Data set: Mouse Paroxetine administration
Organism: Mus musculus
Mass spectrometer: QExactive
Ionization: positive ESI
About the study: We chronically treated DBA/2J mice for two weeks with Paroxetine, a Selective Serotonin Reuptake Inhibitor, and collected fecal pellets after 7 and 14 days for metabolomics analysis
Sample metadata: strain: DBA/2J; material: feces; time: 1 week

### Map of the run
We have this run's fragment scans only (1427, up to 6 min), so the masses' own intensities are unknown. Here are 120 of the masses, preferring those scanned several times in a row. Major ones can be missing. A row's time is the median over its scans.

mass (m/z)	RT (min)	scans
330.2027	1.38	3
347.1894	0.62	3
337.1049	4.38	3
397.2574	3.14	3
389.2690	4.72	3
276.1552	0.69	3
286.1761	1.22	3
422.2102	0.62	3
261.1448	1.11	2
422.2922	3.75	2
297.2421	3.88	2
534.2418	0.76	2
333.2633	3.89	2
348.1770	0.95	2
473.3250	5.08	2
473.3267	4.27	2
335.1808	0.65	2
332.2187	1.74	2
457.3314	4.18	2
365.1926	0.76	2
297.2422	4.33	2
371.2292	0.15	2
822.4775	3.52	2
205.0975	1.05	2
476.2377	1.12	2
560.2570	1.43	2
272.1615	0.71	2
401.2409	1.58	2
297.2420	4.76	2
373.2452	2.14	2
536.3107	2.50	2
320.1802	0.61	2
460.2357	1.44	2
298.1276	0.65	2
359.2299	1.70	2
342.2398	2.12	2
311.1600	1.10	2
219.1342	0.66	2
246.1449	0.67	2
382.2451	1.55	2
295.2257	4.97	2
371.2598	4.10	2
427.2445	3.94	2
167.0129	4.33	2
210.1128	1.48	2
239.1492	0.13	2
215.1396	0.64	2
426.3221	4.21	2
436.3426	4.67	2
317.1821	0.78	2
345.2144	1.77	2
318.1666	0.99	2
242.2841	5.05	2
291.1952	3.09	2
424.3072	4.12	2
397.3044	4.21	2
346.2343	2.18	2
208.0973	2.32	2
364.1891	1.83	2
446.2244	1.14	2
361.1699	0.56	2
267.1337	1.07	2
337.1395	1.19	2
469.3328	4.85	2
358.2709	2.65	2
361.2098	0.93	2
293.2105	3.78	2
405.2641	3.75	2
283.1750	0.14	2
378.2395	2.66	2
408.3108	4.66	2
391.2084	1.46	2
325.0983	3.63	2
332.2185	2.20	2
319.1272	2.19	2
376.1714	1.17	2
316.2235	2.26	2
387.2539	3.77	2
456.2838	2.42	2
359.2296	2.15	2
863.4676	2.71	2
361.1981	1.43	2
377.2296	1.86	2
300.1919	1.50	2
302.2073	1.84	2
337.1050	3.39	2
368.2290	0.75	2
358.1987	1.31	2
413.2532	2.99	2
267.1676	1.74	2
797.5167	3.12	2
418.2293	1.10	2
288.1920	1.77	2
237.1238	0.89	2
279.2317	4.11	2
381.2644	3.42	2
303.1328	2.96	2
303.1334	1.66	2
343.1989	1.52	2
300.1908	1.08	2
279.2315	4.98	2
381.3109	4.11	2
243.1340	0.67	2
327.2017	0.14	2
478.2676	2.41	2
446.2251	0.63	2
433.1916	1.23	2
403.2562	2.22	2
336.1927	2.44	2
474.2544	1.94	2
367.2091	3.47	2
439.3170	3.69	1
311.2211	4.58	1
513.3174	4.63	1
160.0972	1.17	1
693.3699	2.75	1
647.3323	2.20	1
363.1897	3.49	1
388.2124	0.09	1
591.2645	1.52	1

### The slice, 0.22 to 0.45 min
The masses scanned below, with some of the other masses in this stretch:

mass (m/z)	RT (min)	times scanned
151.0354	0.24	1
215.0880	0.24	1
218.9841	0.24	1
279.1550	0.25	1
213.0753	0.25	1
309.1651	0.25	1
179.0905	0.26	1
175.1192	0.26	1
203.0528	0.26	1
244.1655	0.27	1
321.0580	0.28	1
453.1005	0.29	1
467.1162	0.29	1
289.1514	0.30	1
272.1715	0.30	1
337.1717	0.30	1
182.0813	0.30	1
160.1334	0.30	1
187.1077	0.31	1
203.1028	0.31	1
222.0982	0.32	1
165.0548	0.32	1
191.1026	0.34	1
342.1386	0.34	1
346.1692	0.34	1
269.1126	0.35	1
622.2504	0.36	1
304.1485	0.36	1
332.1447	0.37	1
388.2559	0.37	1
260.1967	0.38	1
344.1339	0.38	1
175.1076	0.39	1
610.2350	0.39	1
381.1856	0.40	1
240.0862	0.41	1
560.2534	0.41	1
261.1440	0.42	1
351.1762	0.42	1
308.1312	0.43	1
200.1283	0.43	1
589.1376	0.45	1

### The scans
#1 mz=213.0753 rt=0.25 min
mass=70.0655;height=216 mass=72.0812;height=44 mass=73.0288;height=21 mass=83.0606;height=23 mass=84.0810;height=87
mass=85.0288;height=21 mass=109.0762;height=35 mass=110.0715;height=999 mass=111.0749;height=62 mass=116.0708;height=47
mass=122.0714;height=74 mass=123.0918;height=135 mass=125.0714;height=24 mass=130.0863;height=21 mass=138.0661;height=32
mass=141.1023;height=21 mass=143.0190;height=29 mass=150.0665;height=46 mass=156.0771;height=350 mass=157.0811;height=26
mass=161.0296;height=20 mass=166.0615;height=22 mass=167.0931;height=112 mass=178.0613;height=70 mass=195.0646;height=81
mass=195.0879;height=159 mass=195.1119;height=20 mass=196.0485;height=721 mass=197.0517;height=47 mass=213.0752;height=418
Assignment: Likely formula C6H14N4O2 ([M+K]+, ion C6H14KN4O2+). A better scan would help confirm this.
Ranked candidates for C6H14N4O2 [M+K]+: Arginine, NC(N)=NCCCC(N)C(=O)O 0.25 | other 0.75
Annotated peaks: 70.0655 = C4H8N+ (C2H6KN3O2 lost) | 72.0812 = C4H10N+ (C2H4KN3O2 lost) | 84.0810 = C5H10N+ (CH4KN3O2 lost) | 110.0715 = C5H8N3+ | 116.0708 = C5H10NO2+ (CH4KN3 lost) | 122.0714 = C6H8N3+ | 156.0771 = C6H10N3O2+ | 195.0646 = C6H12KN4O+ (H2O lost) | 196.0485 = C6H11KN3O2+ (NH3 lost) | 213.0752 = precursor

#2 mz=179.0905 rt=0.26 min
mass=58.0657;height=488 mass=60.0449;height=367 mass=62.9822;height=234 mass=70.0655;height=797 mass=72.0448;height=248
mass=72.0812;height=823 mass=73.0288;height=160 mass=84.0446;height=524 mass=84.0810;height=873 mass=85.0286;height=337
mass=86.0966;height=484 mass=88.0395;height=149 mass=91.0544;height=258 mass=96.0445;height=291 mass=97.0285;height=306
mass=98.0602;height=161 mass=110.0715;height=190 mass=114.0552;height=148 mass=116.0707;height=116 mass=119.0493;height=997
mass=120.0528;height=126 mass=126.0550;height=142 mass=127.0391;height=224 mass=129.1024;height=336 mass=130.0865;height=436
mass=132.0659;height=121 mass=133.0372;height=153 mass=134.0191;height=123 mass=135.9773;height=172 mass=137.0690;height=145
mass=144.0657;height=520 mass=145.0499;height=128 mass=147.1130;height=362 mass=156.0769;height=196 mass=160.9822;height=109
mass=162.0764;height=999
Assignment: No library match. No formula scored well. By mass alone: 132.0659 C5H10NO3+, 116.0707 C5H10NO2+, 114.0552 C5H8NO2+, 91.0544 C7H7+, 86.0966 C5H12N+, 84.0810 C5H10N+, 84.0446 C4H6NO+, 73.0288 C3H5O2+, 72.0812 C4H10N+, 72.0448 C3H6NO+, 70.0655 C4H8N+, 60.0449 C2H6NO+, 58.0657 C3H8N+. Commonly read as 91.0544 (benzyl or tropylium), 86.0966 (leucine or isoleucine immonium), 84.0810 (lysine or pipecolate immonium), though other structures fit.

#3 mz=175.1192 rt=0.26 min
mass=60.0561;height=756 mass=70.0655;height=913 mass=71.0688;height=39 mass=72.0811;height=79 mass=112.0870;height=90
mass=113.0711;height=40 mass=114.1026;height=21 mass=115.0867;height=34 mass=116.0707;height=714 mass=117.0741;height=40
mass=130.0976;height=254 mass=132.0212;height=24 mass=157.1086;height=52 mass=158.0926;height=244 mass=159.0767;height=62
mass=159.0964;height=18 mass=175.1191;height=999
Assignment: Comes out with scan 1, and the two masses fit one molecule, C6H14N4O2, as [M+K]+ there and [M+H]+ here. C6H14N4O2, seen as [M+H]+. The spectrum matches Arginine, C(=O)(O)C(N)CCCNC(=N)N (MSI level 2).
Annotated peaks: 70.0655 = C4H8N+ (C2H7N3O2 lost) | 72.0811 = C4H10N+ (C2H5N3O2 lost) | 112.0870 = C5H10N3+ (CH5NO2 lost) | 113.0711 = C5H9N2O+ (CH6N2O lost) | 114.1026 = C5H12N3+ (CH3NO2 lost) | 115.0867 = C5H11N2O+ (CH4N2O lost) | 116.0707 = C5H10NO2+ (*CCCC(N)C(=O)O) | 130.0976 = C5H12N3O+ (CH3NO lost) | 157.1086 = C6H13N4O+ (H2O lost) | 158.0926 = C6H12N3O2+ (NH3 lost) | 175.1191 = precursor

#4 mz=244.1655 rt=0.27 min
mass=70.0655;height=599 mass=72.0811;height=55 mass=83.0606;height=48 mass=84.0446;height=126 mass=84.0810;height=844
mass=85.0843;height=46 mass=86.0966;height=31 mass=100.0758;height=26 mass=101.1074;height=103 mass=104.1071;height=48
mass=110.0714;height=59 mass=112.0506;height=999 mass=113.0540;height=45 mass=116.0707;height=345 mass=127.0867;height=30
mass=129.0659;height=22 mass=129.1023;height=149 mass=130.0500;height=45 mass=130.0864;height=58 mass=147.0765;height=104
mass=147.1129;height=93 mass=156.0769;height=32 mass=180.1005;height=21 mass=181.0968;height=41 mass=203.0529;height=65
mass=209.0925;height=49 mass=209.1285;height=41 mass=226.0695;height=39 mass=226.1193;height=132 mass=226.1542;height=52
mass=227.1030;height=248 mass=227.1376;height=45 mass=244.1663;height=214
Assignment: [M+H]+ of C11H21N3O3; a weak lead is Lysylproline, NCCCCC(N)C(=O)N1CCCC1C(=O)O or something close to it.
Annotated peaks: 70.0655 = C4H8N+ (C7H14N2O3 lost) | 72.0811 = C4H10N+ (C7H12N2O3 lost) | 83.0606 = C4H7N2+ (C7H15NO3 lost) | 84.0446 = C4H6NO+ (C7H16N2O2 lost) | 84.0810 = C5H10N+ (C6H12N2O3 lost) | 101.1074 = C5H13N2+ (C6H9NO3 lost) | 104.1071 = C5H14NO+ (C6H8N2O2 lost) | 110.0714 = C5H8N3+ (C6H14O3 lost) | 112.0506 = C4H6N3O+ (C7H16O2 lost) | 116.0707 = C5H10NO2+ (C6H12N2O lost) | 129.1023 = C6H13N2O+ (C5H9NO2 lost) | 130.0500 = C5H8NO3+ (C6H14N2 lost) | 130.0864 = C6H12NO2+ (C5H10N2O lost) | 147.0765 = C5H11N2O3+ (C6H11N lost) | 147.1129 = C6H15N2O2+ (C5H7NO lost) | 181.0968 = C9H13N2O2+ | 209.1285 = C11H17N2O2+ (H2O + NH3 lost) | 226.1542 = C11H20N3O2+ (H2O lost) | 244.1663 = precursor

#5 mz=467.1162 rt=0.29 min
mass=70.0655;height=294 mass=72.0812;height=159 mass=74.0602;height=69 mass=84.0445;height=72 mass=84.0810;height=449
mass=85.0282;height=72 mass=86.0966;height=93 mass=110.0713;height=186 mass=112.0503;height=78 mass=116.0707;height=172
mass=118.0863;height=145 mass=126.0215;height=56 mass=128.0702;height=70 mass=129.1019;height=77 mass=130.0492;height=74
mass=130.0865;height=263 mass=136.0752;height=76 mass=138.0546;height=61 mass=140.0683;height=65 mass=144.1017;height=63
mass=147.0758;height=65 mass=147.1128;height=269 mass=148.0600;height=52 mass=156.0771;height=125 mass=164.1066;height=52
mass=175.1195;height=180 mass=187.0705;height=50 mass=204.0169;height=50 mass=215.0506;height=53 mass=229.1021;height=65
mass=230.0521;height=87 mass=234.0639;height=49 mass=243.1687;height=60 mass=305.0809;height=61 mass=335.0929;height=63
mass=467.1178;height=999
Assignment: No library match. No formula scored well. By mass alone: 147.1128 C6H15N2O2+, 147.0758 C5H11N2O3+, 130.0492 C5H8NO3+, 118.0863 C5H12NO2+, 116.0707 C5H10NO2+, 112.0503 C4H6N3O+, 86.0966 C5H12N+, 85.0282 C4H5O2+, 84.0810 C5H10N+, 84.0445 C4H6NO+, 74.0602 C3H8NO+, 72.0812 C4H10N+, 70.0655 C4H8N+. Commonly read as 86.0966 (leucine or isoleucine immonium), 84.0810 (lysine or pipecolate immonium), 84.0445 (glutamate or glutamine fragment), though other structures fit.

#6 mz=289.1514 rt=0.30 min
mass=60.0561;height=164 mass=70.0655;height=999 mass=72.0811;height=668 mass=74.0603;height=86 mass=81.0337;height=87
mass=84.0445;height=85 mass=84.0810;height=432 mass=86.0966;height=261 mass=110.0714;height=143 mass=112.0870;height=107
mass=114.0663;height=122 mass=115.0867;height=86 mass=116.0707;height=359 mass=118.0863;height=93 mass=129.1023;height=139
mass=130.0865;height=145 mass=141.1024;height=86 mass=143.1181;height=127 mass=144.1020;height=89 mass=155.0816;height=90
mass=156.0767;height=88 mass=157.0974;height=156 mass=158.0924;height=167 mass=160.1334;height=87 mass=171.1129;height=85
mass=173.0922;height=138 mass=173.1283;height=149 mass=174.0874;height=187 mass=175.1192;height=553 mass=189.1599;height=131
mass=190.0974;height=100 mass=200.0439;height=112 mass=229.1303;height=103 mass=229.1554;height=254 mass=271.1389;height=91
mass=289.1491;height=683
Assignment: Likely formula C11H20N4O5 ([M+H]+, ion C11H21N4O5+).
Annotated peaks: 70.0655 = C4H8N+ | 72.0811 = C4H10N+ | 74.0603 = C3H8NO+ | 81.0337 = C5H5O+ | 84.0445 = C4H6NO+ | 84.0810 = C5H10N+ | 86.0966 = C5H12N+ | 110.0714 = C5H8N3+ (C6H13NO5 lost) | 112.0870 = C5H10N3+ (C6H11NO5 lost) | 114.0663 = C4H8N3O+ (C7H13NO4 lost) | 115.0867 = C5H11N2O+ (C6H10N2O4 lost) | 116.0707 = C5H10NO2+ (C6H11N3O3 lost) | 118.0863 = C5H12NO2+ (C6H9N3O3 lost) | 129.1023 = C6H13N2O+ (C5H8N2O4 lost) | 130.0865 = C6H12NO2+ (C5H9N3O3 lost) | 141.1024 = C7H13N2O+ (C4H8N2O4 lost) | 143.1181 = C7H15N2O+ (C4H6N2O4 lost) | 144.1020 = C7H14NO2+ (C4H7N3O3 lost) | 155.0816 = C7H11N2O2+ (C4H10N2O3 lost) | 156.0767 = C6H10N3O2+ (C5H11NO3 lost) | 157.0974 = C7H13N2O2+ (C4H8N2O3 lost) | 158.0924 = C6H12N3O2+ (C5H9NO3 lost) | 160.1334 = C8H18NO2+ (C3H3N3O3 lost) | 171.1129 = C8H15N2O2+ (C3H6N2O3 lost) | 173.0922 = C7H13N2O3+ (C4H8N2O2 lost) | 173.1283 = C8H17N2O2+ (C3H4N2O3 lost) | 174.0874 = C6H12N3O3+ (C5H9NO2 lost) | 175.1192 = C6H15N4O2+ (C5H6O3 lost) | 189.1599 = C9H21N2O2+ (C2N2O3 lost) | 190.0974 = C10H12N3O+ | 200.0439 = C7H8N2O5+• | 229.1303 = C9H17N4O3+ (C2H4O2 lost) | 271.1389 = C11H19N4O4+ (H2O lost) | 289.1491 = precursor

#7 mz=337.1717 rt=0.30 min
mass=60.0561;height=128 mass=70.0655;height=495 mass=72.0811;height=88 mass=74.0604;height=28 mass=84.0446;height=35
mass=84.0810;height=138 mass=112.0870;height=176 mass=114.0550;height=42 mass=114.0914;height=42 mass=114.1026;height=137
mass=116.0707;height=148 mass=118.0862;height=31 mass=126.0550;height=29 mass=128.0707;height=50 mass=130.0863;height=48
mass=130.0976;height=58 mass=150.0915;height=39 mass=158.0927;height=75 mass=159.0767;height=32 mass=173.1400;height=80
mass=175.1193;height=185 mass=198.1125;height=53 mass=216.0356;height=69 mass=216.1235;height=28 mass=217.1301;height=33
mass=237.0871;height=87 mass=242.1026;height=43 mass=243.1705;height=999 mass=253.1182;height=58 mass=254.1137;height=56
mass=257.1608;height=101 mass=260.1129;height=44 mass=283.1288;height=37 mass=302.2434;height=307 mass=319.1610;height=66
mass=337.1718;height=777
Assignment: Likely formula C12H24N4O7 ([M+H]+, ion C12H25N4O7+).
Annotated peaks: 70.0655 = C4H8N+ | 72.0811 = C4H10N+ | 84.0810 = C5H10N+ | 112.0870 = C5H10N3+ | 114.0550 = C5H8NO2+ | 114.1026 = C5H12N3+ | 116.0707 = C5H10NO2+ | 128.0707 = C6H10NO2+ | 130.0863 = C6H12NO2+ | 130.0976 = C5H12N3O+ | 158.0927 = C6H12N3O2+ (C6H13NO5 lost) | 173.1400 = C7H17N4O+ (C5H8O6 lost) | 175.1193 = C6H15N4O2+ (C6H10O5 lost) | 198.1125 = C10H16NO3+ (C2H9N3O4 lost) | 237.0871 = C11H13N2O4+ | 242.1026 = C11H16NO5+ | 254.1137 = C11H16N3O4+ | 257.1608 = C11H21N4O3+ (CH4O4 lost) | 260.1129 = C11H18NO6+ (CH7N3O lost) | 319.1610 = C12H23N4O6+ (H2O lost) | 337.1718 = precursor

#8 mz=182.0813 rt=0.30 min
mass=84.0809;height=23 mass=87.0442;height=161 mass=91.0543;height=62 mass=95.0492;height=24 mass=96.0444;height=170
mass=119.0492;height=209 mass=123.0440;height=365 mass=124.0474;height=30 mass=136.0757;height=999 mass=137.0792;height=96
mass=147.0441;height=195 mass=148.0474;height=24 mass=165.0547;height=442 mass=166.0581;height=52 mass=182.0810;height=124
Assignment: Tyrosine, C9H11NO3, [M+H]+, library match (level 2). SMILES NC(Cc1ccc(O)cc1)C(=O)O.
Annotated peaks: 91.0543 = C7H7+ (C2H5NO3 lost) | 95.0492 = C6H7O+ (C3H5NO2 lost) | 119.0492 = C8H7O+ (CH5NO2 lost) | 123.0440 = C7H7O2+ (C2H5NO lost) | 136.0757 = C8H10NO+ (CH2O2 lost) | 147.0441 = C9H7O2+ (H2O + NH3 lost) | 165.0547 = C9H9O3+ (NH3 lost) | 182.0810 = precursor

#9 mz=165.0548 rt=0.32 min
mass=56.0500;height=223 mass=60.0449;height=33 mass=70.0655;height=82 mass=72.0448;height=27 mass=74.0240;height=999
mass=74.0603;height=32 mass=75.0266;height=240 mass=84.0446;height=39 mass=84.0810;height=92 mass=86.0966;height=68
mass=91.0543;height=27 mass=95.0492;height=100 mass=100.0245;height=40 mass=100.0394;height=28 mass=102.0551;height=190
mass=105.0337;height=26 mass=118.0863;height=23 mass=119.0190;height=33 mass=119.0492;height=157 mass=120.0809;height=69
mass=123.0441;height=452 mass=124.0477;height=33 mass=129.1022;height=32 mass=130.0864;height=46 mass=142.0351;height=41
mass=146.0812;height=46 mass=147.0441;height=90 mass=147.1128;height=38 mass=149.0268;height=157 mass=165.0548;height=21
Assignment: Elutes with scan 8, and the two masses fit one molecule, C9H11NO3, as [M+H]+ there and [M+H-NH3]+ here. The ion is then C9H9O3+.

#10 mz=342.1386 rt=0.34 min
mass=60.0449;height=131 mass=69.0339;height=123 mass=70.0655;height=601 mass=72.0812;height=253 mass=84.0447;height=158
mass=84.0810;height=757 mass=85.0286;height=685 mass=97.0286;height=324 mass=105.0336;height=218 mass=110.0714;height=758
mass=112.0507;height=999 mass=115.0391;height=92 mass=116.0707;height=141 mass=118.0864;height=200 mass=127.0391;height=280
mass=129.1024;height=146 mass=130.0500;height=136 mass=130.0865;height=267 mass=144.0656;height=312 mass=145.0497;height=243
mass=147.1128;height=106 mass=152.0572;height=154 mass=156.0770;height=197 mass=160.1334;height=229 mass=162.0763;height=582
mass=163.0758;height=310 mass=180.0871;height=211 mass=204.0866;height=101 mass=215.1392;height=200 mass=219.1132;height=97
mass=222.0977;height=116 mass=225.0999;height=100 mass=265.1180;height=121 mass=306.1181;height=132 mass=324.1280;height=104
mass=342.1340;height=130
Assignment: Likely formula C12H23NO10 ([M+H]+, ion C12H24NO10+).
Ranked candidates for C12H23NO10 [M+H]+: Trehalosamine, NC1C(OC2OC(CO)C(O)C(O)C2O)OC(CO)C(O)C1O 0.08 | 6-(alpha-glucosaminyl)-1D-myo-inositol, NC1C(OC2C(O)C(O)C(O)C(O)C2O)OC(CO)C(O)C1O 0.06 | 3-trehalosamine, NC1C(O)C(CO)OC(OC2OC(CO)C(O)C(O)C2O)C1O 0.03 | other 0.83
Annotated peaks: 60.0449 = C2H6NO+ | 69.0339 = C4H5O+ | 70.0655 = C4H8N+ | 72.0812 = C4H10N+ | 84.0447 = C4H6NO+ | 84.0810 = C5H10N+ | 85.0286 = C4H5O2+ | 97.0286 = C5H5O2+ | 105.0336 = C7H5O+ | 115.0391 = C5H7O3+ | 116.0707 = C5H10NO2+ | 118.0864 = C5H12NO2+ | 127.0391 = C6H7O3+ | 130.0500 = C5H8NO3+ | 130.0865 = C6H12NO2+ | 144.0656 = C6H10NO3+ (C6H14O7 lost) | 145.0497 = C6H9O4+ (C6H15NO6 lost) | 160.1334 = C8H18NO2+ (C4H6O8 lost) | 162.0763 = C6H12NO4+ (C6H12O6 lost) | 163.0758 = C10H11O2+ | 180.0871 = C6H14NO5+ (C6H10O5 lost) | 204.0866 = C8H14NO5+ (C4H10O5 lost) | 222.0977 = C8H16NO6+ (C4H8O4 lost) | 225.0999 = C11H15NO4+• | 306.1181 = C12H20NO8+ (2 H2O lost) | 324.1280 = C12H22NO9+ (H2O lost)

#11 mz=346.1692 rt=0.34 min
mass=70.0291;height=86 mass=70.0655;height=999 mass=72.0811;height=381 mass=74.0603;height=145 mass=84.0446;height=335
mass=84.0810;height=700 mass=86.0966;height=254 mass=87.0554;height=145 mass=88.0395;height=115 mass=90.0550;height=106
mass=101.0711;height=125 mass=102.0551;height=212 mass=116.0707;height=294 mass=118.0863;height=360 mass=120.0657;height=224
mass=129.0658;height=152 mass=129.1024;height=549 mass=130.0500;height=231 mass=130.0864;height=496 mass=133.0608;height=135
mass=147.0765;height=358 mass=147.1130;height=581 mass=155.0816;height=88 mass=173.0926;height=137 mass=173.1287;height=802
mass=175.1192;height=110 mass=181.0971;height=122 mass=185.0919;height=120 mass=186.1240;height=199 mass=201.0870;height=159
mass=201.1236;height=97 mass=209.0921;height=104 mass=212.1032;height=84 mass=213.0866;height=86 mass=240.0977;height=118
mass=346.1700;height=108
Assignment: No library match. No formula scored well. By mass alone: 147.1130 C6H15N2O2+, 147.0765 C5H11N2O3+, 130.0500 C5H8NO3+, 129.0658 C5H9N2O2+, 118.0863 C5H12NO2+, 116.0707 C5H10NO2+, 102.0551 C4H8NO2+, 101.0711 C4H9N2O+, 90.0550 C3H8NO2+, 88.0395 C3H6NO2+, 87.0554 C3H7N2O+, 86.0966 C5H12N+, 84.0810 C5H10N+, 84.0446 C4H6NO+, 74.0603 C3H8NO+, 72.0811 C4H10N+, 70.0655 C4H8N+, 70.0291 C3H4NO+. Commonly read as 86.0966 (leucine or isoleucine immonium), 84.0810 (lysine or pipecolate immonium), 84.0446 (glutamate or glutamine fragment), though other structures fit.

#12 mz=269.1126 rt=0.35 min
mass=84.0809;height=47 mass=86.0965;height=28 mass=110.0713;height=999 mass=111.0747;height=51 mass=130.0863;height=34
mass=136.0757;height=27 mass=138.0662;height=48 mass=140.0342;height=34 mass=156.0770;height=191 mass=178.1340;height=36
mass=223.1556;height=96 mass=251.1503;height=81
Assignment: Ion formula probably C12H17N2O5+. A better scan would help confirm this.

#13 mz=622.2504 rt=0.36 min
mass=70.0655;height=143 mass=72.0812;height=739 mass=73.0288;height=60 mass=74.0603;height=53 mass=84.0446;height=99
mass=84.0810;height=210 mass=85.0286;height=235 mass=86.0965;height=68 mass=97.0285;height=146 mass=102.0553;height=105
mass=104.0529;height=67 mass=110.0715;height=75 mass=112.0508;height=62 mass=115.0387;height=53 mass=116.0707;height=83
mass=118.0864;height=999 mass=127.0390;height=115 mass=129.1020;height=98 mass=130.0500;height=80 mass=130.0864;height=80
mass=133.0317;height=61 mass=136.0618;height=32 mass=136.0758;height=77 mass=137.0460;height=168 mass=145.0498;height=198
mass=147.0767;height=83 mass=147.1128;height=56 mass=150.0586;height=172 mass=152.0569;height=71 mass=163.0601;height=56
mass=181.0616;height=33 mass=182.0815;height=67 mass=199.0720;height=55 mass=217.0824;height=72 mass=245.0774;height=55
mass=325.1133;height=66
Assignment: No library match. No formula scored well. By mass alone: 147.1128 C6H15N2O2+, 147.0767 C5H11N2O3+, 130.0500 C5H8NO3+, 118.0864 C5H12NO2+, 116.0707 C5H10NO2+, 115.0387 C5H7O3+, 102.0553 C4H8NO2+, 86.0965 C5H12N+, 85.0286 C4H5O2+, 84.0810 C5H10N+, 84.0446 C4H6NO+, 74.0603 C3H8NO+, 73.0288 C3H5O2+, 72.0812 C4H10N+, 70.0655 C4H8N+. Commonly read as 84.0810 (lysine or pipecolate immonium), though other structures fit.

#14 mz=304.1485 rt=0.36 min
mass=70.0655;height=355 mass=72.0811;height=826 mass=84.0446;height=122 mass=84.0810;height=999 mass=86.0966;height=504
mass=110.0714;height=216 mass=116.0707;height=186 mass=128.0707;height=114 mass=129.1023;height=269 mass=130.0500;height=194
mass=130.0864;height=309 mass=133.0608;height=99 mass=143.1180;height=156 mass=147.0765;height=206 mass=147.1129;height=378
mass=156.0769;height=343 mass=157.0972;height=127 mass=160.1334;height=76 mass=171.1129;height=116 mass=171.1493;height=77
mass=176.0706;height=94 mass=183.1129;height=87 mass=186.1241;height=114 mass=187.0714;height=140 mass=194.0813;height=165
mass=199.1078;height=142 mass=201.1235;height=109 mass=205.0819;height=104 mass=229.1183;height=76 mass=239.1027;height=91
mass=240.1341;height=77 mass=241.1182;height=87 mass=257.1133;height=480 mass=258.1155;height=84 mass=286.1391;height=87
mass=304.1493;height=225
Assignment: Ion formula probably C12H22N3O6+.
Annotated peaks: 70.0655 = C4H8N+ | 72.0811 = C4H10N+ | 84.0446 = C4H6NO+ | 84.0810 = C5H10N+ | 86.0966 = C5H12N+ | 110.0714 = C5H8N3+ (C7H14O6 lost) | 116.0707 = C5H10NO2+ (C7H12N2O4 lost) | 128.0707 = C6H10NO2+ (C6H12N2O4 lost) | 129.1023 = C6H13N2O+ (C6H9NO5 lost) | 130.0500 = C5H8NO3+ (C7H14N2O3 lost) | 130.0864 = C6H12NO2+ (C6H10N2O4 lost) | 133.0608 = C4H9N2O3+ (C8H13NO3 lost) | 143.1180 = C7H15N2O+ (C5H7NO5 lost) | 147.0765 = C5H11N2O3+ (C7H11NO3 lost) | 147.1129 = C6H15N2O2+ (C6H7NO4 lost) | 156.0769 = C6H10N3O2+ (C6H12O4 lost) | 157.0972 = C7H13N2O2+ (C5H9NO4 lost) | 160.1334 = C8H18NO2+ (C4H4N2O4 lost) | 171.1129 = C8H15N2O2+ (C4H7NO4 lost) | 171.1493 = C9H19N2O+ (C3H3NO5 lost) | 176.0706 = C10H10NO2+ | 183.1129 = C9H15N2O2+ (C3H7NO4 lost) | 186.1241 = C8H16N3O2+ (C4H6O4 lost) | 187.0714 = C7H11N2O4+ (C5H11NO2 lost) | 194.0813 = C10H12NO3+ | 199.1078 = C9H15N2O3+ (C3H7NO3 lost) | 201.1235 = C9H17N2O3+ (C3H5NO3 lost) | 205.0819 = C7H13N2O5+ (C5H9NO lost) | 229.1183 = C10H17N2O4+ (C2H5NO2 lost) | 239.1027 = C11H15N2O4+ | 240.1341 = C11H18N3O3+ (CH2O2 + H2O lost) | 241.1182 = C11H17N2O4+ (CH5NO2 lost) | 257.1133 = C11H17N2O5+ (CH5NO lost) | 286.1391 = C12H20N3O5+ (H2O lost) | 304.1493 = precursor

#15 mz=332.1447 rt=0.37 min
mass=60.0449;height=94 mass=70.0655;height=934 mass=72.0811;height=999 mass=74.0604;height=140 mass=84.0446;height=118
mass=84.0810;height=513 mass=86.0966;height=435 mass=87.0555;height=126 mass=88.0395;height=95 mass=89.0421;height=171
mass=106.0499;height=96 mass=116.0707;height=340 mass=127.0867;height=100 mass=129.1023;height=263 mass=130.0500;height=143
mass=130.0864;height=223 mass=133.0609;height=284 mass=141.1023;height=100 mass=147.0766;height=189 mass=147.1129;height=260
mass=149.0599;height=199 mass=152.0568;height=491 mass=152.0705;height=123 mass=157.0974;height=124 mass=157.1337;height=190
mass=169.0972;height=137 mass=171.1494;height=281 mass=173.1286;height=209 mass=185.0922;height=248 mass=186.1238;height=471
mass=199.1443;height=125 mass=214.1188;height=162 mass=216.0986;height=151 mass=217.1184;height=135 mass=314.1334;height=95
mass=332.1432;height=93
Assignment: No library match. Tentative formulas, best first: C13H22N3O7+ 0.62. If right, neutral C13H21N3O7, [M+H]+. If C13H22N3O7+: peaks explained: 314.1334 C13H20N3O6+, 217.1184 C9H17N2O4+, 216.0986 C8H14N3O4+, 214.1188 C9H16N3O3+, 199.1443 C10H19N2O2+, 186.1238 C8H16N3O2+, 185.0922 C8H13N2O3+, 173.1286 C8H17N2O2+, 171.1494 C9H19N2O+, 169.0972 C8H13N2O2+, 157.1337 C8H17N2O+, 157.0974 C7H13N2O2+, 152.0705 C8H10NO2+, 149.0599 C9H9O2+, 147.1129 C6H15N2O2+, 147.0766 C5H11N2O3+, 141.1023 C7H13N2O+, 133.0609 C4H9N2O3+, 130.0864 C6H12NO2+, 130.0500 C5H8NO3+, 129.1023 C6H13N2O+, 127.0867 C6H11N2O+, 116.0707 C5H10NO2+, 106.0499 C3H8NO3+, 88.0395 C3H6NO2+, 87.0555 C3H7N2O+, 86.0966 C5H12N+, 84.0810 C5H10N+, 84.0446 C4H6NO+, 74.0604 C3H8NO+, 72.0811 C4H10N+, 70.0655 C4H8N+, 60.0449 C2H6NO+.

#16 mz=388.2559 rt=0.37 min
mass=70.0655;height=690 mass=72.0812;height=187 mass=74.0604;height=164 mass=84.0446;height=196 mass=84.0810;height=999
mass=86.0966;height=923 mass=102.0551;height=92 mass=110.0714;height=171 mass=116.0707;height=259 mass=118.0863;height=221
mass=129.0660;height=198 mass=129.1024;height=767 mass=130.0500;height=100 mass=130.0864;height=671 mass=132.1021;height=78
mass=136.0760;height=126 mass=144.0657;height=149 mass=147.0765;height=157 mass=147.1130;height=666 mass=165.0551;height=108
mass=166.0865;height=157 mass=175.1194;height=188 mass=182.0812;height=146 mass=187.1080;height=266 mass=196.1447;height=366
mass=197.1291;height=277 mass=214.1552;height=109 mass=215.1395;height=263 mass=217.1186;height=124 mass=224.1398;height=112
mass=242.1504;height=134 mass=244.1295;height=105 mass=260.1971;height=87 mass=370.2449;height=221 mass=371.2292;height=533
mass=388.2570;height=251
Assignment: Likely formula C17H33N5O5 ([M+H]+, ion C17H34N5O5+).
Ranked candidates for C17H33N5O5 [M+H]+: glutaminylisoleucyllysine, CCC(C)C(NC(=O)C(N)CCC(N)=O)C(=O)NC(CCCCN)C(=O)O 0.16 | glutaminylleucyllysine, CC(C)CC(NC(=O)C(N)CCC(N)=O)C(=O)NC(CCCCN)C(=O)O 0.14 | other 0.70
Annotated peaks: 70.0655 = C4H8N+ | 72.0812 = C4H10N+ | 74.0604 = C3H8NO+ | 84.0446 = C4H6NO+ | 84.0810 = C5H10N+ | 86.0966 = C5H12N+ | 102.0551 = C4H8NO2+ | 110.0714 = C5H8N3+ | 116.0707 = C5H10NO2+ | 118.0863 = C5H12NO2+ | 129.0660 = C5H9N2O2+ | 129.1024 = C6H13N2O+ | 130.0500 = C5H8NO3+ | 130.0864 = C6H12NO2+ | 132.1021 = C6H14NO2+ | 136.0760 = C8H10NO+ | 144.0657 = C6H10NO3+ | 147.0765 = C5H11N2O3+ | 147.1130 = C6H15N2O2+ | 165.0551 = C9H9O3+ | 166.0865 = C9H12NO2+ | 175.1194 = C6H15N4O2+ | 182.0812 = C9H12NO3+ | 187.1080 = C8H15N2O3+ | 196.1447 = C10H18N3O+ (C7H16N2O4 lost) | 197.1291 = C10H17N2O2+ (C7H17N3O3 lost) | 214.1552 = C10H20N3O2+ (C7H14N2O3 lost) | 215.1395 = C10H19N2O3+ (C7H15N3O2 lost) | 217.1186 = C9H17N2O4+ (C8H17N3O lost) | 224.1398 = C11H18N3O2+ (C6H16N2O3 lost) | 242.1504 = C11H20N3O3+ (C6H14N2O2 lost) | 244.1295 = C10H18N3O4+ (C7H16N2O lost) | 260.1971 = C12H26N3O3+ (C5H8N2O2 lost) | 370.2449 = C17H32N5O4+ (H2O lost) | 371.2292 = C17H31N4O5+ (NH3 lost) | 388.2570 = precursor

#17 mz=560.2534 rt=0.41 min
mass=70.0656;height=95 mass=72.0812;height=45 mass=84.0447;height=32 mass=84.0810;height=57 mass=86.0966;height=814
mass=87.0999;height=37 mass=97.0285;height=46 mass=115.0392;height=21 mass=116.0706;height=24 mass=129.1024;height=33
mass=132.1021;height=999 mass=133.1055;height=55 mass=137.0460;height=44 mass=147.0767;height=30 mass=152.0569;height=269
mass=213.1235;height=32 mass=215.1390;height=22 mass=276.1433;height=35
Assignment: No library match. No formula scored well. By mass alone: 86.0966 C5H12N+, 84.0810 C5H10N+, 70.0656 C4H8N+. Commonly read as 86.0966 (leucine or isoleucine immonium), though other structures fit.

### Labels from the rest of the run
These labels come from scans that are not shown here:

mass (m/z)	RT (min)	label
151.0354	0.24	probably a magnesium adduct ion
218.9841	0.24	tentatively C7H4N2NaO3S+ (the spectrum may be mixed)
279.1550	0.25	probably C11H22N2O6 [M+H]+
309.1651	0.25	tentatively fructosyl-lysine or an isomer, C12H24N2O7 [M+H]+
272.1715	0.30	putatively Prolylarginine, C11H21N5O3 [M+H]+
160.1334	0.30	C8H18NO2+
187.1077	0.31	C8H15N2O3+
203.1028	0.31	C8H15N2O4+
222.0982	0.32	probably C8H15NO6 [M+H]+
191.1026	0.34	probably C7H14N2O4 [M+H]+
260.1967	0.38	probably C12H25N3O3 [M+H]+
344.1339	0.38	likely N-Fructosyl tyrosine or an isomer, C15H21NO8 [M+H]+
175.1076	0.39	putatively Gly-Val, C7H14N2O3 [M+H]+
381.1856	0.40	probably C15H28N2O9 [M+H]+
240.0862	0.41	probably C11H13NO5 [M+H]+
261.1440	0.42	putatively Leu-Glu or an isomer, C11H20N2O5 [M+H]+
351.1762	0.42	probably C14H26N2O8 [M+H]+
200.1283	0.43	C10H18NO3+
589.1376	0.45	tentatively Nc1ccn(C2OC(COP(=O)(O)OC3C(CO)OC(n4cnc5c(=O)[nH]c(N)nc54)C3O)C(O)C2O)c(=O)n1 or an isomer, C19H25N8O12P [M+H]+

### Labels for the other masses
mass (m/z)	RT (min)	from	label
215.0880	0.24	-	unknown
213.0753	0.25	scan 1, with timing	probably [M+K]+ of the molecule that gives 175.1192 (putatively Arginine)
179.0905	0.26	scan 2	unknown
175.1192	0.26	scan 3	putatively Arginine, C6H14N4O2 [M+H]+
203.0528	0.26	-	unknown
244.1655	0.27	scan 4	tentatively Lysylproline or an isomer, C11H21N3O3 [M+H]+
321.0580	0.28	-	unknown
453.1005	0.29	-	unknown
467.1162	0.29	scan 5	unknown
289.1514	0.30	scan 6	probably C11H20N4O5 [M+H]+
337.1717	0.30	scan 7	probably C12H24N4O7 [M+H]+
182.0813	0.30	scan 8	putatively Tyrosine, C9H11NO3 [M+H]+
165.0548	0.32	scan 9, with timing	probably [M+H-NH3]+ of the molecule that gives 182.0813 (putatively Tyrosine)
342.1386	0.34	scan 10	probably C12H23NO10 [M+H]+
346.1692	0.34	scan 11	unknown
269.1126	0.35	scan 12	tentatively C12H17N2O5+
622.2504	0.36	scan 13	unknown
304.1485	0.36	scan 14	tentatively C12H22N3O6+
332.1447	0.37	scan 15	unknown
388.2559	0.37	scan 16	probably C17H33N5O5 [M+H]+
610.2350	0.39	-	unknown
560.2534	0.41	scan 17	unknown
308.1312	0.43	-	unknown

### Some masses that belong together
- At 0.26 min, 2 masses probably come from one molecule, putatively Arginine (C6H14N4O2): 175.1192 [M+H]+ and 213.0753 [M+K]+.
- At 0.30 min, 2 masses probably come from one molecule, putatively Tyrosine (C9H11NO3): 182.0813 [M+H]+ and 165.0548 [M+H-NH3]+.